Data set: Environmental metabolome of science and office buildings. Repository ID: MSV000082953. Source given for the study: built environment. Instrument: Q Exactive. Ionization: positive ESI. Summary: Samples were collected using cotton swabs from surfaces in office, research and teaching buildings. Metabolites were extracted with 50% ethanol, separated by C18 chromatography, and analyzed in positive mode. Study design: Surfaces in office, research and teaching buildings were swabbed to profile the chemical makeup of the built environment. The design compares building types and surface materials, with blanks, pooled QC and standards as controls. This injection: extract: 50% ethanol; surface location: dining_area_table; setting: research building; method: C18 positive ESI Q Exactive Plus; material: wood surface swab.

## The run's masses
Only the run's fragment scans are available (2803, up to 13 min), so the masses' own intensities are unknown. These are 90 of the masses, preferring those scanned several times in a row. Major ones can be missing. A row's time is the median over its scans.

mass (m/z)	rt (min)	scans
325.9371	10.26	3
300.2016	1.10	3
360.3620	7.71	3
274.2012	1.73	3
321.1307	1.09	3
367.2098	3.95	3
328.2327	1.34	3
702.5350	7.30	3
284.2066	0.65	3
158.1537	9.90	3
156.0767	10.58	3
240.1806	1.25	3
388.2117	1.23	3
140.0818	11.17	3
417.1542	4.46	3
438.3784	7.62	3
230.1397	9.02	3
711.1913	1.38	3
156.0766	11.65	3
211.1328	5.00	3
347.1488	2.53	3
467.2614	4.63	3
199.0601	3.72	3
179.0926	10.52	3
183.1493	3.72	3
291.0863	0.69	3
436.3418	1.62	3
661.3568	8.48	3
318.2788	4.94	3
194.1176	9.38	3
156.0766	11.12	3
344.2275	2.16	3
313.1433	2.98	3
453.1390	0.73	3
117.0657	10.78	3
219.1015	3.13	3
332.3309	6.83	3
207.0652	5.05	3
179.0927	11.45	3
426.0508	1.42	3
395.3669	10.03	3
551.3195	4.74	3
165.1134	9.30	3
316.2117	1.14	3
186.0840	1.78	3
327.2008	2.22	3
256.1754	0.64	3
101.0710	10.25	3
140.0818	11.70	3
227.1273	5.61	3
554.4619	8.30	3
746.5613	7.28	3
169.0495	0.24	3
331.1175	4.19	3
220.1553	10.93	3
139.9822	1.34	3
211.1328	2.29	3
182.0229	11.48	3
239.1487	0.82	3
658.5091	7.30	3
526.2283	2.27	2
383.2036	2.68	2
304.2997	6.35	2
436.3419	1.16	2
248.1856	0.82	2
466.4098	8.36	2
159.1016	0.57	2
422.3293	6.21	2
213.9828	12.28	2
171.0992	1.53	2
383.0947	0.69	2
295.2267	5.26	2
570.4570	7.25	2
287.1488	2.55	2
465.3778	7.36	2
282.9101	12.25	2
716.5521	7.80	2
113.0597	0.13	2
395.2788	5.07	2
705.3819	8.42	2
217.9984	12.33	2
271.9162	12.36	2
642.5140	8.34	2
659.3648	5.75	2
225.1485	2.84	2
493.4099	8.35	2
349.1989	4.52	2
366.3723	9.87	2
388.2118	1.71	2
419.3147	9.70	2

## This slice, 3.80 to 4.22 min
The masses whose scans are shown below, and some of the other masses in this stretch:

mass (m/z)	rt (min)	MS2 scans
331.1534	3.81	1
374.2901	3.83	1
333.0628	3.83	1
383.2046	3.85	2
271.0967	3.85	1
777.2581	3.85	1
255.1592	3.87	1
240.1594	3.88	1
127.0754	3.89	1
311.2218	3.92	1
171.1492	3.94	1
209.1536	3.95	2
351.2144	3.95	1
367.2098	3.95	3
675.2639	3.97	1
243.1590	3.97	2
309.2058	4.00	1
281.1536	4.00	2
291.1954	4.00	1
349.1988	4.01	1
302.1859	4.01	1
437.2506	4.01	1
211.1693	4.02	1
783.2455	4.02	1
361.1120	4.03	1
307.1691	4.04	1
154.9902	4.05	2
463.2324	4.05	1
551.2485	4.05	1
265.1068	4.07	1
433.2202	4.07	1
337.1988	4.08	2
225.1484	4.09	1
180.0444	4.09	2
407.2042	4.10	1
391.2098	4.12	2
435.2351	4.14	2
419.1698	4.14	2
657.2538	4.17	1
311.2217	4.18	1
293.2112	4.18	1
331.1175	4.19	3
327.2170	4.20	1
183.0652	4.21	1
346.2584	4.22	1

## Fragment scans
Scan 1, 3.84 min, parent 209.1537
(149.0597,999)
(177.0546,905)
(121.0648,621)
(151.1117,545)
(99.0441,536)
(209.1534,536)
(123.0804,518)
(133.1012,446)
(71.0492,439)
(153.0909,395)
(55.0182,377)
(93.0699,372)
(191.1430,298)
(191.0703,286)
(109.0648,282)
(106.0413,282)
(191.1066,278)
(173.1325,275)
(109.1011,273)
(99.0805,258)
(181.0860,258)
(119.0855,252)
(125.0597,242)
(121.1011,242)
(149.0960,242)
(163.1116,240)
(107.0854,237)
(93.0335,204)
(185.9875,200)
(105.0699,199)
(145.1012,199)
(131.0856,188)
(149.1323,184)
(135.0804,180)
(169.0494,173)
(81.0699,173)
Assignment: Composition C13H21O2+; not identified further. May be an in-source fragment.
Fragment ions:
  55.0182 C3H3O+
  71.0492 C4H7O+
  81.0699 C6H9+
  93.0335 C6H5O+
  93.0699 C7H9+
  99.0441 C5H7O2+
  99.0805 C6H11O+
  105.0699 C8H9+
  106.0413 C7H6O+•
  107.0854 C8H11+
  109.0648 C7H9O+
  109.1011 C8H13+
  119.0855 C9H11+
  121.0648 C8H9O+
  121.1011 C9H13+
  123.0804 C8H11O+
  125.0597 C7H9O2+
  131.0856 C10H11+
  133.1012 C10H13+
  135.0804 C9H11O+
  145.1012 C11H13+
  149.0960 C10H13O+
  149.1323 C11H17+
  151.1117 C10H15O+
  153.0909 C9H13O2+
  163.1116 C11H15O+
  173.1325 C13H17+
  191.1430 C13H19O+
  209.1534 C13H21O2+ (precursor)

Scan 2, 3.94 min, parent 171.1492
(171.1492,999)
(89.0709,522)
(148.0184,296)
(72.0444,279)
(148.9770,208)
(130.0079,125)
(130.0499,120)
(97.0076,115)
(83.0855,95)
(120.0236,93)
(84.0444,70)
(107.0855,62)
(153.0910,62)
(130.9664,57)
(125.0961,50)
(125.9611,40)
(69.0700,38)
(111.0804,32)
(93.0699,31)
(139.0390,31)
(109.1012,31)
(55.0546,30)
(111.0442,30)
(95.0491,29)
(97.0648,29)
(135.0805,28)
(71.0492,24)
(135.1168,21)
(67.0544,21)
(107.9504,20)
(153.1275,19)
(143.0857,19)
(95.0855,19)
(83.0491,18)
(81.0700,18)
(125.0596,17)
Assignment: Tentatively 3-Cyclohexyl-1,1-dimethylurea, CN(C)C(=O)NC1CCCCC1 or a related isomer (C9H18N2O, [M+H]+).

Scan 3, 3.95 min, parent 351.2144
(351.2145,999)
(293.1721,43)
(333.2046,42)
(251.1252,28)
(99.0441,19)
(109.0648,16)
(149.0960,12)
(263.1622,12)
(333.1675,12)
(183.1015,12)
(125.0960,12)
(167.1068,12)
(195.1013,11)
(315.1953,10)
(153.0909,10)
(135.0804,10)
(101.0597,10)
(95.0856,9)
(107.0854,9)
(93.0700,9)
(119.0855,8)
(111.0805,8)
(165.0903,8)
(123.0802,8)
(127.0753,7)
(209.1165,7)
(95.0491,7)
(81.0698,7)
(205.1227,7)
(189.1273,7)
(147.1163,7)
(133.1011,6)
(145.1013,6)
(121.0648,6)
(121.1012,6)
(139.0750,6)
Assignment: C18H32NaO5+; most likely C18H32O5 as [M+Na]+. No structure assigned. A better scan would help confirm this.
Fragment ions:
  81.0698 C6H9+
  93.0700 C7H9+
  95.0491 C6H7O+
  95.0856 C7H11+
  99.0441 C5H7O2+
  101.0597 C5H9O2+
  107.0854 C8H11+
  109.0648 C7H9O+
  111.0805 C7H11O+
  119.0855 C9H11+
  121.0648 C8H9O+
  121.1012 C9H13+
  123.0802 C8H11O+
  125.0960 C8H13O+
  127.0753 C7H11O2+
  133.1011 C10H13+
  135.0804 C9H11O+
  139.0750 C8H11O2+
  145.1013 C11H13+
  147.1163 C11H15+
  149.0960 C10H13O+
  153.0909 C9H13O2+
  165.0903 C10H13O2+
  167.1068 C10H15O2+
  183.1015 C10H15O3+
  189.1273 C13H17O+
  195.1013 C11H15O3+
  209.1165 C12H17O3+
  251.1252 C12H20NaO4+
  263.1622 C14H24NaO3+
  293.1721 C15H26NaO4+
  351.2145 C18H32NaO5+ (precursor)
Chance of each structure for C18H32O5 [M+Na]+:
  0.11 12-(5-ethyloxolan-2-yl)-7,12-dihydroxydodec-9-enoic acid, CCC1CCC(C(O)CC=CCC(O)CCCCCC(=O)O)O1
  0.04 CCC(O)C1CC(O)C(CC=CCCCCCCCC(=O)O)O1
  0.85 other

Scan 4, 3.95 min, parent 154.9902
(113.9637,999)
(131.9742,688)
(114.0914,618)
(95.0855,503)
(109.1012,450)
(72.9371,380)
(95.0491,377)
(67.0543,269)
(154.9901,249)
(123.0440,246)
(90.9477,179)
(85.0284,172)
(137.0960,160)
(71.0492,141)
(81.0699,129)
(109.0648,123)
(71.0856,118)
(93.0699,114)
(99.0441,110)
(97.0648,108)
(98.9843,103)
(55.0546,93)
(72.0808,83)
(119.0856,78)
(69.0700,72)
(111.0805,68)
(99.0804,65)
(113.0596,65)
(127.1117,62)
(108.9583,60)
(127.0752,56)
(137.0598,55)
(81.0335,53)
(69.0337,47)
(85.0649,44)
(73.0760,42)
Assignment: Reads as iron adduct ion (FeC4H7N2O+). A better scan would help confirm this.

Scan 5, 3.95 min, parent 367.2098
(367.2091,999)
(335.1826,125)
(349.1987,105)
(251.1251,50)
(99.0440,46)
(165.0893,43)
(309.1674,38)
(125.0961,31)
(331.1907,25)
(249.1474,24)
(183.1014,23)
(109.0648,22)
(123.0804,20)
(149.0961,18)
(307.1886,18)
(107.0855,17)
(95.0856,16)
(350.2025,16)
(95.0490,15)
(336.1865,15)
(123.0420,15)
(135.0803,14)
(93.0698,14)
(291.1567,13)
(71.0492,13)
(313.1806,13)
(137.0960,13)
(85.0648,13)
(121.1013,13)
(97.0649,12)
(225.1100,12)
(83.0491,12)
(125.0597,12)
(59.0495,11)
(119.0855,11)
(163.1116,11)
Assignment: C18H32NaO6+; most likely C18H32O6 as [M+Na]+. No structure assigned. A better scan would help confirm this.
Fragment ions:
  59.0495 C3H7O+
  71.0492 C4H7O+
  83.0491 C5H7O+
  85.0648 C5H9O+
  93.0698 C7H9+
  95.0490 C6H7O+
  95.0856 C7H11+
  97.0649 C6H9O+
  99.0440 C5H7O2+
  107.0855 C8H11+
  109.0648 C7H9O+
  119.0855 C9H11+
  121.1013 C9H13+
  123.0420 C5H8NaO2+
  123.0804 C8H11O+
  125.0597 C7H9O2+
  125.0961 C8H13O+
  135.0803 C9H11O+
  137.0960 C9H13O+
  149.0961 C10H13O+
  163.1116 C11H15O+
  165.0893 C8H14NaO2+
  183.1014 C10H15O3+
  225.1100 C10H18NaO4+
  249.1474 C15H21O3+
  251.1251 C12H20NaO4+
  291.1567 C15H24NaO4+
  307.1886 C16H28NaO4+
  309.1674 C15H26NaO5+
  335.1826 C17H28NaO5+
  349.1987 C18H30NaO5+
  367.2091 C18H32NaO6+ (precursor)
Chance of each structure for C18H32O6 [M+Na]+:
  0.07 delta14-9-PhytoF, CCC(O)C=CC(O)C1CC(O)C(CCCCCCCC(=O)O)O1
  0.04 delta10-13-PhytoF, CCC1OC(C(O)C=CC(O)CCCCCCCC(=O)O)CC1O
  0.03 FA 18:2+4O, CCC(O)C1CC(O)C(C=CC(O)CCCCCCCC(=O)O)O1
  0.03 delta14-10-PhytoF, CCC(O)C=CC1OC(C(O)CCCCCCCC(=O)O)CC1O
  0.83 other

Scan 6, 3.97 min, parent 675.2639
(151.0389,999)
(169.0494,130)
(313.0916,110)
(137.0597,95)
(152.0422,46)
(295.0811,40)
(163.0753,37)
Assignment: Tentatively COc1cc(CC(CO)C(CO)Cc2ccc(OC3OC(COC(=O)c4ccc(O)c(OC)c4)C(O)C(O)C3O)c(OC)c2)ccc1O or a related isomer (C34H42O14, [M+H]+). Class: Lignan glycosides.
Fragment ions:
  137.0597 C8H9O2+
  151.0389 C8H7O3+
  169.0494 C8H9O4+
  295.0811 C14H15O7+
  313.0916 C14H17O8+
Chance of each structure for C34H42O14 [M+H]+:
  0.41 COc1cc(CC(CO)C(CO)Cc2ccc(OC3OC(COC(=O)c4ccc(O)c(OC)c4)C(O)C(O)C3O)c(OC)c2)ccc1O
  0.59 other

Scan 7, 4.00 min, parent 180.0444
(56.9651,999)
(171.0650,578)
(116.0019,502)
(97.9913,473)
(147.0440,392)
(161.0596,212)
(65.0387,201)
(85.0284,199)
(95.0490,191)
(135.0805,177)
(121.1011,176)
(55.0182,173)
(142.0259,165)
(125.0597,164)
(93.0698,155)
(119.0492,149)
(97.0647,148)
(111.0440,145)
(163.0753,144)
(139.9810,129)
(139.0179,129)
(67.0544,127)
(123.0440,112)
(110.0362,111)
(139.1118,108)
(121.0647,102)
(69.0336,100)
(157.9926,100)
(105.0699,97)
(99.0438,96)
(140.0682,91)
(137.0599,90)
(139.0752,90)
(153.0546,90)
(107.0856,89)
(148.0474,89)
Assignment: Small ions: 105.0699 C8H9+, 85.0284 C4H5O2+, 55.0182 C3H3O+.

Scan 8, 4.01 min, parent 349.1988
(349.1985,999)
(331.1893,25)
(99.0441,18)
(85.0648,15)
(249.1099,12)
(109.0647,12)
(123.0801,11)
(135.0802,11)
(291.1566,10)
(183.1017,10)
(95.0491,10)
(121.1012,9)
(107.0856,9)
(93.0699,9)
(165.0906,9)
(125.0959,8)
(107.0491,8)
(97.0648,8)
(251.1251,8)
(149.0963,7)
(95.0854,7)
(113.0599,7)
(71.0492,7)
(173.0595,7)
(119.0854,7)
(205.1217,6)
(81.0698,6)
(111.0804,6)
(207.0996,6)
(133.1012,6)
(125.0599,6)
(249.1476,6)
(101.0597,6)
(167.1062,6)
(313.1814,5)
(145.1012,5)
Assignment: Ion formula probably C18H30NaO5+. A better scan would help confirm this.
Fragment ions:
  71.0492 C4H7O+
  81.0698 C6H9+
  85.0648 C5H9O+
  93.0699 C7H9+
  95.0491 C6H7O+
  95.0854 C7H11+
  97.0648 C6H9O+
  99.0441 C5H7O2+
  101.0597 C5H9O2+
  107.0491 C7H7O+
  107.0856 C8H11+
  109.0647 C7H9O+
  111.0804 C7H11O+
  113.0599 C6H9O2+
  119.0854 C9H11+
  121.1012 C9H13+
  123.0801 C8H11O+
  125.0599 C7H9O2+
  125.0959 C8H13O+
  133.1012 C10H13+
  135.0802 C9H11O+
  145.1012 C11H13+
  149.0963 C10H13O+
  165.0906 C10H13O2+
  167.1062 C10H15O2+
  173.0595 C11H9O2+
  183.1017 C10H15O3+
  205.1217 C13H17O2+
  207.0996 C10H16NaO3+
  249.1099 C12H18NaO4+
  249.1476 C15H21O3+
  251.1251 C12H20NaO4+
  291.1566 C15H24NaO4+
  349.1985 C18H30NaO5+ (precursor)

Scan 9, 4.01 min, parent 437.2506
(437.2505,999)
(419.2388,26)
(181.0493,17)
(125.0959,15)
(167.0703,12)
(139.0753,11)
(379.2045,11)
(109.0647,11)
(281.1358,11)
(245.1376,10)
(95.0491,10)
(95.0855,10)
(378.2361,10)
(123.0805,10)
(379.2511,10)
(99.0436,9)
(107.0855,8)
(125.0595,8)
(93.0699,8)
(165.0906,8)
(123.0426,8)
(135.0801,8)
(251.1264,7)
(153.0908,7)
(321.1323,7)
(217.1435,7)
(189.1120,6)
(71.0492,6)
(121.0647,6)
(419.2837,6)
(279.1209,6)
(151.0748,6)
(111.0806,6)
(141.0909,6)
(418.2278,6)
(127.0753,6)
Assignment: C22H38NaO7+; most likely C22H38O7 as [M+Na]+. No structure assigned.
Fragment ions:
  71.0492 C4H7O+
  93.0699 C7H9+
  95.0491 C6H7O+
  95.0855 C7H11+
  99.0436 C5H7O2+
  107.0855 C8H11+
  109.0647 C7H9O+
  111.0806 C7H11O+
  121.0647 C8H9O+
  123.0805 C8H11O+
  125.0595 C7H9O2+
  125.0959 C8H13O+
  127.0753 C7H11O2+
  135.0801 C9H11O+
  139.0753 C8H11O2+
  141.0909 C8H13O2+
  151.0748 C9H11O2+
  153.0908 C9H13O2+
  165.0906 C10H13O2+
  167.0703 C9H11O3+
  181.0493 C9H9O4+
  189.1120 C9H17O4+
  217.1435 C11H21O4+
  245.1376 C12H21O5+
  279.1209 C13H20NaO5+
  281.1358 C13H22NaO5+
  437.2505 C22H38NaO7+ (precursor)

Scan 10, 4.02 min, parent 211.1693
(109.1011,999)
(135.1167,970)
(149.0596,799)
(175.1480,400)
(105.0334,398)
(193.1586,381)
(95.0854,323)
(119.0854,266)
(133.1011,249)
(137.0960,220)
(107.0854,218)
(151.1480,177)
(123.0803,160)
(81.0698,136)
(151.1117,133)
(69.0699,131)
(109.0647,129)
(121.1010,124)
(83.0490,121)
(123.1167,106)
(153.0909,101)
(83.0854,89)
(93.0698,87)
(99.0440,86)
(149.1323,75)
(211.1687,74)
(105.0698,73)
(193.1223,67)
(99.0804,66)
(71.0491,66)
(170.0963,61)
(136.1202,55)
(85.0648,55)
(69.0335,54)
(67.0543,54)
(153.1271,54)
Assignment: C13H23O2+; most likely C13H22O2 as [M+H]+. No structure assigned.
Fragment ions:
  67.0543 C5H7+
  69.0335 C4H5O+
  69.0699 C5H9+
  71.0491 C4H7O+
  81.0698 C6H9+
  83.0490 C5H7O+
  83.0854 C6H11+
  85.0648 C5H9O+
  93.0698 C7H9+
  95.0854 C7H11+
  99.0440 C5H7O2+
  99.0804 C6H11O+
  105.0698 C8H9+
  107.0854 C8H11+
  109.0647 C7H9O+
  109.1011 C8H13+
  121.1010 C9H13+
  123.0803 C8H11O+
  123.1167 C9H15+
  133.1011 C10H13+
  135.1167 C10H15+
  137.0960 C9H13O+
  149.1323 C11H17+
  151.1117 C10H15O+
  151.1480 C11H19+
  153.0909 C9H13O2+
  153.1271 C10H17O+
  175.1480 C13H19+
  193.1586 C13H21O+
  211.1687 C13H23O2+ (precursor)

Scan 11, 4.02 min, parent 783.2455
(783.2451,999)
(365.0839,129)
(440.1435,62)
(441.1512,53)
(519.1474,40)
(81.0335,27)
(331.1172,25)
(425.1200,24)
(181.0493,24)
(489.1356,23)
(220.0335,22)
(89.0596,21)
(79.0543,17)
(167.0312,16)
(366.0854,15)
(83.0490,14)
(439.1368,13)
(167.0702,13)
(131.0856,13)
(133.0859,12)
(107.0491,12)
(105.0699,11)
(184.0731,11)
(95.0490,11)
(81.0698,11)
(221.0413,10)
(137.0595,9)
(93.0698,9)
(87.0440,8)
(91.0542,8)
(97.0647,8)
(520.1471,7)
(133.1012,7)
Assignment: C37H44NaO17+; most likely C37H44O17 as [M+Na]+. No structure assigned. Class: Lignan glycosides.
Fragment ions:
  79.0543 C6H7+
  81.0335 C5H5O+
  81.0698 C6H9+
  83.0490 C5H7O+
  87.0440 C4H7O2+
  89.0596 C4H9O2+
  91.0542 C7H7+
  93.0698 C7H9+
  95.0490 C6H7O+
  97.0647 C6H9O+
  105.0699 C8H9+
  107.0491 C7H7O+
  131.0856 C10H11+
  133.0859 C6H13O3+
  133.1012 C10H13+
  137.0595 C8H9O2+
  167.0312 C6H8NaO4+
  167.0702 C9H11O3+
  181.0493 C9H9O4+
  220.0335 C9H9NaO5+•
  221.0413 C9H10NaO5+
  331.1172 C18H19O6+
  365.0839 C15H18NaO9+
  425.1200 C21H22NaO8+
  439.1368 C22H24NaO8+
  440.1435 C22H25NaO8+•
  441.1512 C22H26NaO8+
  489.1356 C22H26NaO11+
  519.1474 C23H28NaO12+
  783.2451 C37H44NaO17+ (precursor)
Chance of each structure for C37H44O17 [M+Na]+:
  0.18 COc1cc(C(=O)OCC2OC(Oc3c(OC)cc(C4OCC5C(c6cc(OC)c(O)c(OC)c6)OCC45)cc3OC)C(O)C(O)C2O)cc(OC)c1O (in silico)
  0.82 other

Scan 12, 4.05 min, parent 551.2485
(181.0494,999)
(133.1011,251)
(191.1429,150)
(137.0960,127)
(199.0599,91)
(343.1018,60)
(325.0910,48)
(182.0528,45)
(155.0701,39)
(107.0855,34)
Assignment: C28H39O11+; most likely C28H38O11 as [M+H]+. No structure assigned. Class: Tannins.
Fragment ions:
  133.1011 C10H13+
  137.0960 C9H13O+
  181.0494 C9H9O4+
  191.1429 C13H19O+
  199.0599 C9H11O5+
  325.0910 C15H17O8+
  343.1018 C15H19O9+
Chance of each structure for C28H38O11 [M+H]+:
  0.22 COc1cc(C(=O)OCC2OC(OC(C)C=CC3C(C)=CC(=O)CC3(C)C)C(O)C(O)C2O)cc(OC)c1O (in silico)
  0.78 other

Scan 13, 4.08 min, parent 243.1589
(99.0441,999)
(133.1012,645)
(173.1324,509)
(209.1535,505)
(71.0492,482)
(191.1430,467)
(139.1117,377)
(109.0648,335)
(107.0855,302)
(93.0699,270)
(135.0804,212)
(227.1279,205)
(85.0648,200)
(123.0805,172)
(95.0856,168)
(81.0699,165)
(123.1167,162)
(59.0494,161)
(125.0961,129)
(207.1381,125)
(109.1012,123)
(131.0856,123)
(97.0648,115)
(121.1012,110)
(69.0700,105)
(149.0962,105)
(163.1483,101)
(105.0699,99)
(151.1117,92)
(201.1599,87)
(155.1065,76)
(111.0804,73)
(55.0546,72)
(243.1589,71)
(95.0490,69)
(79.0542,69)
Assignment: C13H23O4+; most likely C13H22O4 as [M+H]+. No structure assigned.
Fragment ions:
  55.0546 C4H7+
  59.0494 C3H7O+
  69.0700 C5H9+
  71.0492 C4H7O+
  79.0542 C6H7+
  81.0699 C6H9+
  85.0648 C5H9O+
  93.0699 C7H9+
  95.0490 C6H7O+
  95.0856 C7H11+
  97.0648 C6H9O+
  99.0441 C5H7O2+
  105.0699 C8H9+
  107.0855 C8H11+
  109.0648 C7H9O+
  109.1012 C8H13+
  111.0804 C7H11O+
  121.1012 C9H13+
  123.0805 C8H11O+
  123.1167 C9H15+
  125.0961 C8H13O+
  131.0856 C10H11+
  133.1012 C10H13+
  139.1117 C9H15O+
  149.0962 C10H13O+
  151.1117 C10H15O+
  155.1065 C9H15O2+
  163.1483 C12H19+
  207.1381 C13H19O2+
  227.1279 C12H19O4+
  243.1589 C13H23O4+ (precursor)

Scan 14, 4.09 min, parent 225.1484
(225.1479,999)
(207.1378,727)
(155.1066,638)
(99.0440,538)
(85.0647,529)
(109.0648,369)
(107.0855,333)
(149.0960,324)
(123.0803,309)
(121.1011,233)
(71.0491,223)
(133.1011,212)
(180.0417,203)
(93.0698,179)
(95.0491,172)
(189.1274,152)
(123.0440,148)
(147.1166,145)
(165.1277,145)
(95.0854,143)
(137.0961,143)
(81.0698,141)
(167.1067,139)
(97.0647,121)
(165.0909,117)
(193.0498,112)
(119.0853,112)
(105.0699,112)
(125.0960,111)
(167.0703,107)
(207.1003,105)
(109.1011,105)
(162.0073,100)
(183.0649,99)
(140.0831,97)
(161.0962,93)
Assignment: Composition C13H21O3+; not identified further.
Fragment ions:
  71.0491 C4H7O+
  81.0698 C6H9+
  85.0647 C5H9O+
  93.0698 C7H9+
  95.0491 C6H7O+
  95.0854 C7H11+
  97.0647 C6H9O+
  99.0440 C5H7O2+
  105.0699 C8H9+
  107.0855 C8H11+
  109.0648 C7H9O+
  109.1011 C8H13+
  119.0853 C9H11+
  121.1011 C9H13+
  123.0440 C7H7O2+
  123.0803 C8H11O+
  125.0960 C8H13O+
  133.1011 C10H13+
  137.0961 C9H13O+
  147.1166 C11H15+
  149.0960 C10H13O+
  155.1066 C9H15O2+
  161.0962 C11H13O+
  165.0909 C10H13O2+
  165.1277 C11H17O+
  167.0703 C9H11O3+
  167.1067 C10H15O2+
  189.1274 C13H17O+
  207.1378 C13H19O2+
  225.1479 C13H21O3+ (precursor)

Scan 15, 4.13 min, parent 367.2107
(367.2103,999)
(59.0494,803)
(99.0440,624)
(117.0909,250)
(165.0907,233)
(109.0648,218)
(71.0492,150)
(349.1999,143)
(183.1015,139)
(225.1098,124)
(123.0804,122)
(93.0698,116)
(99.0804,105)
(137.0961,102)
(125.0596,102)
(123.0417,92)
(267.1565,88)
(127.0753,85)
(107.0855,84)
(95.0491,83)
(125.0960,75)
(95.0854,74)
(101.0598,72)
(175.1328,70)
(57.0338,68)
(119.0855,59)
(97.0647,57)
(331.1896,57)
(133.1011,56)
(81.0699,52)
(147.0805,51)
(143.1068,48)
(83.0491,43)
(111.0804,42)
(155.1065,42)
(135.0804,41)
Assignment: C20H31O6+; most likely C20H30O6 as [M+H]+. No structure assigned. A better scan would help confirm this.
Fragment ions:
  57.0338 C3H5O+
  59.0494 C3H7O+
  71.0492 C4H7O+
  81.0699 C6H9+
  83.0491 C5H7O+
  93.0698 C7H9+
  95.0491 C6H7O+
  95.0854 C7H11+
  97.0647 C6H9O+
  99.0440 C5H7O2+
  99.0804 C6H11O+
  101.0598 C5H9O2+
  107.0855 C8H11+
  109.0648 C7H9O+
  111.0804 C7H11O+
  117.0909 C6H13O2+
  119.0855 C9H11+
  123.0804 C8H11O+
  125.0596 C7H9O2+
  125.0960 C8H13O+
  127.0753 C7H11O2+
  133.1011 C10H13+
  135.0804 C9H11O+
  137.0961 C9H13O+
  143.1068 C8H15O2+
  147.0805 C10H11O+
  155.1065 C9H15O2+
  165.0907 C10H13O2+
  175.1328 C9H19O3+
  183.1015 C10H15O3+
  331.1896 C20H27O4+
  349.1999 C20H29O5+
  367.2103 C20H31O6+ (precursor)

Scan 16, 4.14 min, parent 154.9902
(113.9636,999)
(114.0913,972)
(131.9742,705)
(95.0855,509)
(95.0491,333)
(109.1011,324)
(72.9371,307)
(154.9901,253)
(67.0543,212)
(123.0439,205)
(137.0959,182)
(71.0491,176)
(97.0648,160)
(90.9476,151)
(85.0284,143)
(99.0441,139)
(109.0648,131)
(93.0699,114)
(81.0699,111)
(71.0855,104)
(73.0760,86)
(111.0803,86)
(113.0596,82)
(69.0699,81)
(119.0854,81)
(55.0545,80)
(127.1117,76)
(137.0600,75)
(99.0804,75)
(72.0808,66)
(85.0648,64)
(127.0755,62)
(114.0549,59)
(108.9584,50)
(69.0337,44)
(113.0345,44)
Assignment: Reads as iron adduct ion (FeC4H7N2O+). A better scan would help confirm this.

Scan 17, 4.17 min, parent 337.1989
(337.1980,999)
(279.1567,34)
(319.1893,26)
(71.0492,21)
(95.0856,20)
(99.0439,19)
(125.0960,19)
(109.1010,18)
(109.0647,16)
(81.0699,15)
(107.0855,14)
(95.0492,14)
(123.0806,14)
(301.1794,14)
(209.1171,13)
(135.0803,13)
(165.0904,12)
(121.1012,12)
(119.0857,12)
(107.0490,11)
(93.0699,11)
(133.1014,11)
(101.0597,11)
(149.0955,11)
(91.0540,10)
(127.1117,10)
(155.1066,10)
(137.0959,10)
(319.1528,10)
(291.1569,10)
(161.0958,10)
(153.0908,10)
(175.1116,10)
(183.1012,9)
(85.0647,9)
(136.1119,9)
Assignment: Precursor loses H2O to 319.1893, C2H6O to 291.1569. Small ions: 155.1066 C9H15O2+, 137.0959 C9H13O+, 136.1119 C9H14N+, 135.0803 C9H11O+, 133.1014 C10H13+, 127.1117 C8H15O+, 125.0960 C8H13O+, 123.0806 C8H11O+, 121.1012 C9H13+, 119.0857 C9H11+, 109.1010 C8H13+, 109.0647 C7H9O+, 107.0855 C8H11+, 107.0490 C7H7O+, 101.0597 C5H9O2+, 99.0439 C5H7O2+, 95.0856 C7H11+, 95.0492 C6H7O+, 93.0699 C7H9+, 91.0540 C7H7+, 85.0647 C5H9O+, 81.0699 C6H9+, 71.0492 C4H7O+.

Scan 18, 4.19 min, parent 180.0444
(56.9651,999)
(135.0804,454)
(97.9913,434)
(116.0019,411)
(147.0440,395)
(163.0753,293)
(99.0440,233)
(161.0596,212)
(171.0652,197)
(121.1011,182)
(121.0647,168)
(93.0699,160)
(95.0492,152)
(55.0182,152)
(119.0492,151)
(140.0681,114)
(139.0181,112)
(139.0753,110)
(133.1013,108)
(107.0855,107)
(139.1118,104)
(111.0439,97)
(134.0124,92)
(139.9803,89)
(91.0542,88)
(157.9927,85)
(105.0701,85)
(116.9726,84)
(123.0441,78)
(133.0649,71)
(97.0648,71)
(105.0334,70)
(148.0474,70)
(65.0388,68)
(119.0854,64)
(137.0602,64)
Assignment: Small ions: 105.0701 C8H9+, 55.0182 C3H3O+.

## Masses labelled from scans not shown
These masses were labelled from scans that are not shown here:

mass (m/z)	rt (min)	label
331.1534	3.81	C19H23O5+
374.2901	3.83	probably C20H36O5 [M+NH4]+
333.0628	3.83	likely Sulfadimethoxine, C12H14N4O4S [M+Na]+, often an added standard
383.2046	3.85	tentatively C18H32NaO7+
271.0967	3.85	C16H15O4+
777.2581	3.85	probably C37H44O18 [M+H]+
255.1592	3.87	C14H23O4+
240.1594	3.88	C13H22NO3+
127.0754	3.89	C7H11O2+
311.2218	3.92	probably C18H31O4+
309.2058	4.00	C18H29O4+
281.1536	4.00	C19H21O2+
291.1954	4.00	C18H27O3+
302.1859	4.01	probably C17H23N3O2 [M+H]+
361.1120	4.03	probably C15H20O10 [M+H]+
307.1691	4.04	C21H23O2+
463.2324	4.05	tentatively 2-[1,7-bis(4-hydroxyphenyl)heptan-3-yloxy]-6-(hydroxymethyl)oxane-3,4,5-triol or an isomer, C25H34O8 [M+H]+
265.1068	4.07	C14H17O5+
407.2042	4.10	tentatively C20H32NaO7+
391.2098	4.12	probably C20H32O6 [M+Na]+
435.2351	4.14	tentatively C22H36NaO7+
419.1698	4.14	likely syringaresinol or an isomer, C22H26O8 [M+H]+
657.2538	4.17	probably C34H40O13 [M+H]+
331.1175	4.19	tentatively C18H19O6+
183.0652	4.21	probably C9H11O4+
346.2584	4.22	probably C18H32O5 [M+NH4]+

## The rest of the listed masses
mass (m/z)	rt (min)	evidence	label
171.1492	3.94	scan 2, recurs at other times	tentatively 3-Cyclohexyl-1,1-dimethylurea or an isomer, C9H18N2O [M+H]+ (perhaps background, or a peak's tail)
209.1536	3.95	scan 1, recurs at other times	C13H21O2+ (perhaps background, or a peak's tail)
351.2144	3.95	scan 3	probably C18H32O5 [M+Na]+
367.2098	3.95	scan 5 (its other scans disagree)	probably C18H32O6 [M+Na]+
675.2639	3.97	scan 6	tentatively COc1cc(CC(CO)C(CO)Cc2ccc(OC3OC(COC(=O)c4ccc(O)c(OC)c4)C(O)C(O)C3O)c(OC)c2)ccc1O or an isomer, C34H42O14 [M+H]+
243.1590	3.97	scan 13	probably C13H22O4 [M+H]+
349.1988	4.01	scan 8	tentatively C18H30NaO5+
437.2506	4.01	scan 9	probably C22H38O7 [M+Na]+
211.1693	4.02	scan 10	probably C13H22O2 [M+H]+
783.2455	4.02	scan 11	probably C37H44O17 [M+Na]+
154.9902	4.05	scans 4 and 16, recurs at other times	probably an iron adduct ion (perhaps background, or a peak's tail)
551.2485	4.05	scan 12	probably C28H38O11 [M+H]+
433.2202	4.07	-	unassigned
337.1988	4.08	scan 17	unassigned
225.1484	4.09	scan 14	C13H21O3+
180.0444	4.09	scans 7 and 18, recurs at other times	unassigned (perhaps background, or a peak's tail)
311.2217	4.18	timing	probably [M+H-H2O]+ of the molecule that gives 346.2584 (C18H32O5)
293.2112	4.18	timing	probably [M+H-2H2O]+ of the molecule that gives 346.2584 (C18H32O5)
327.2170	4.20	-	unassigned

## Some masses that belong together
- At 4.22 min, 3 masses probably come from one molecule, C18H32O5: 346.2584 [M+NH4]+, 311.2217 [M+H-H2O]+ and 293.2112 [M+H-2H2O]+.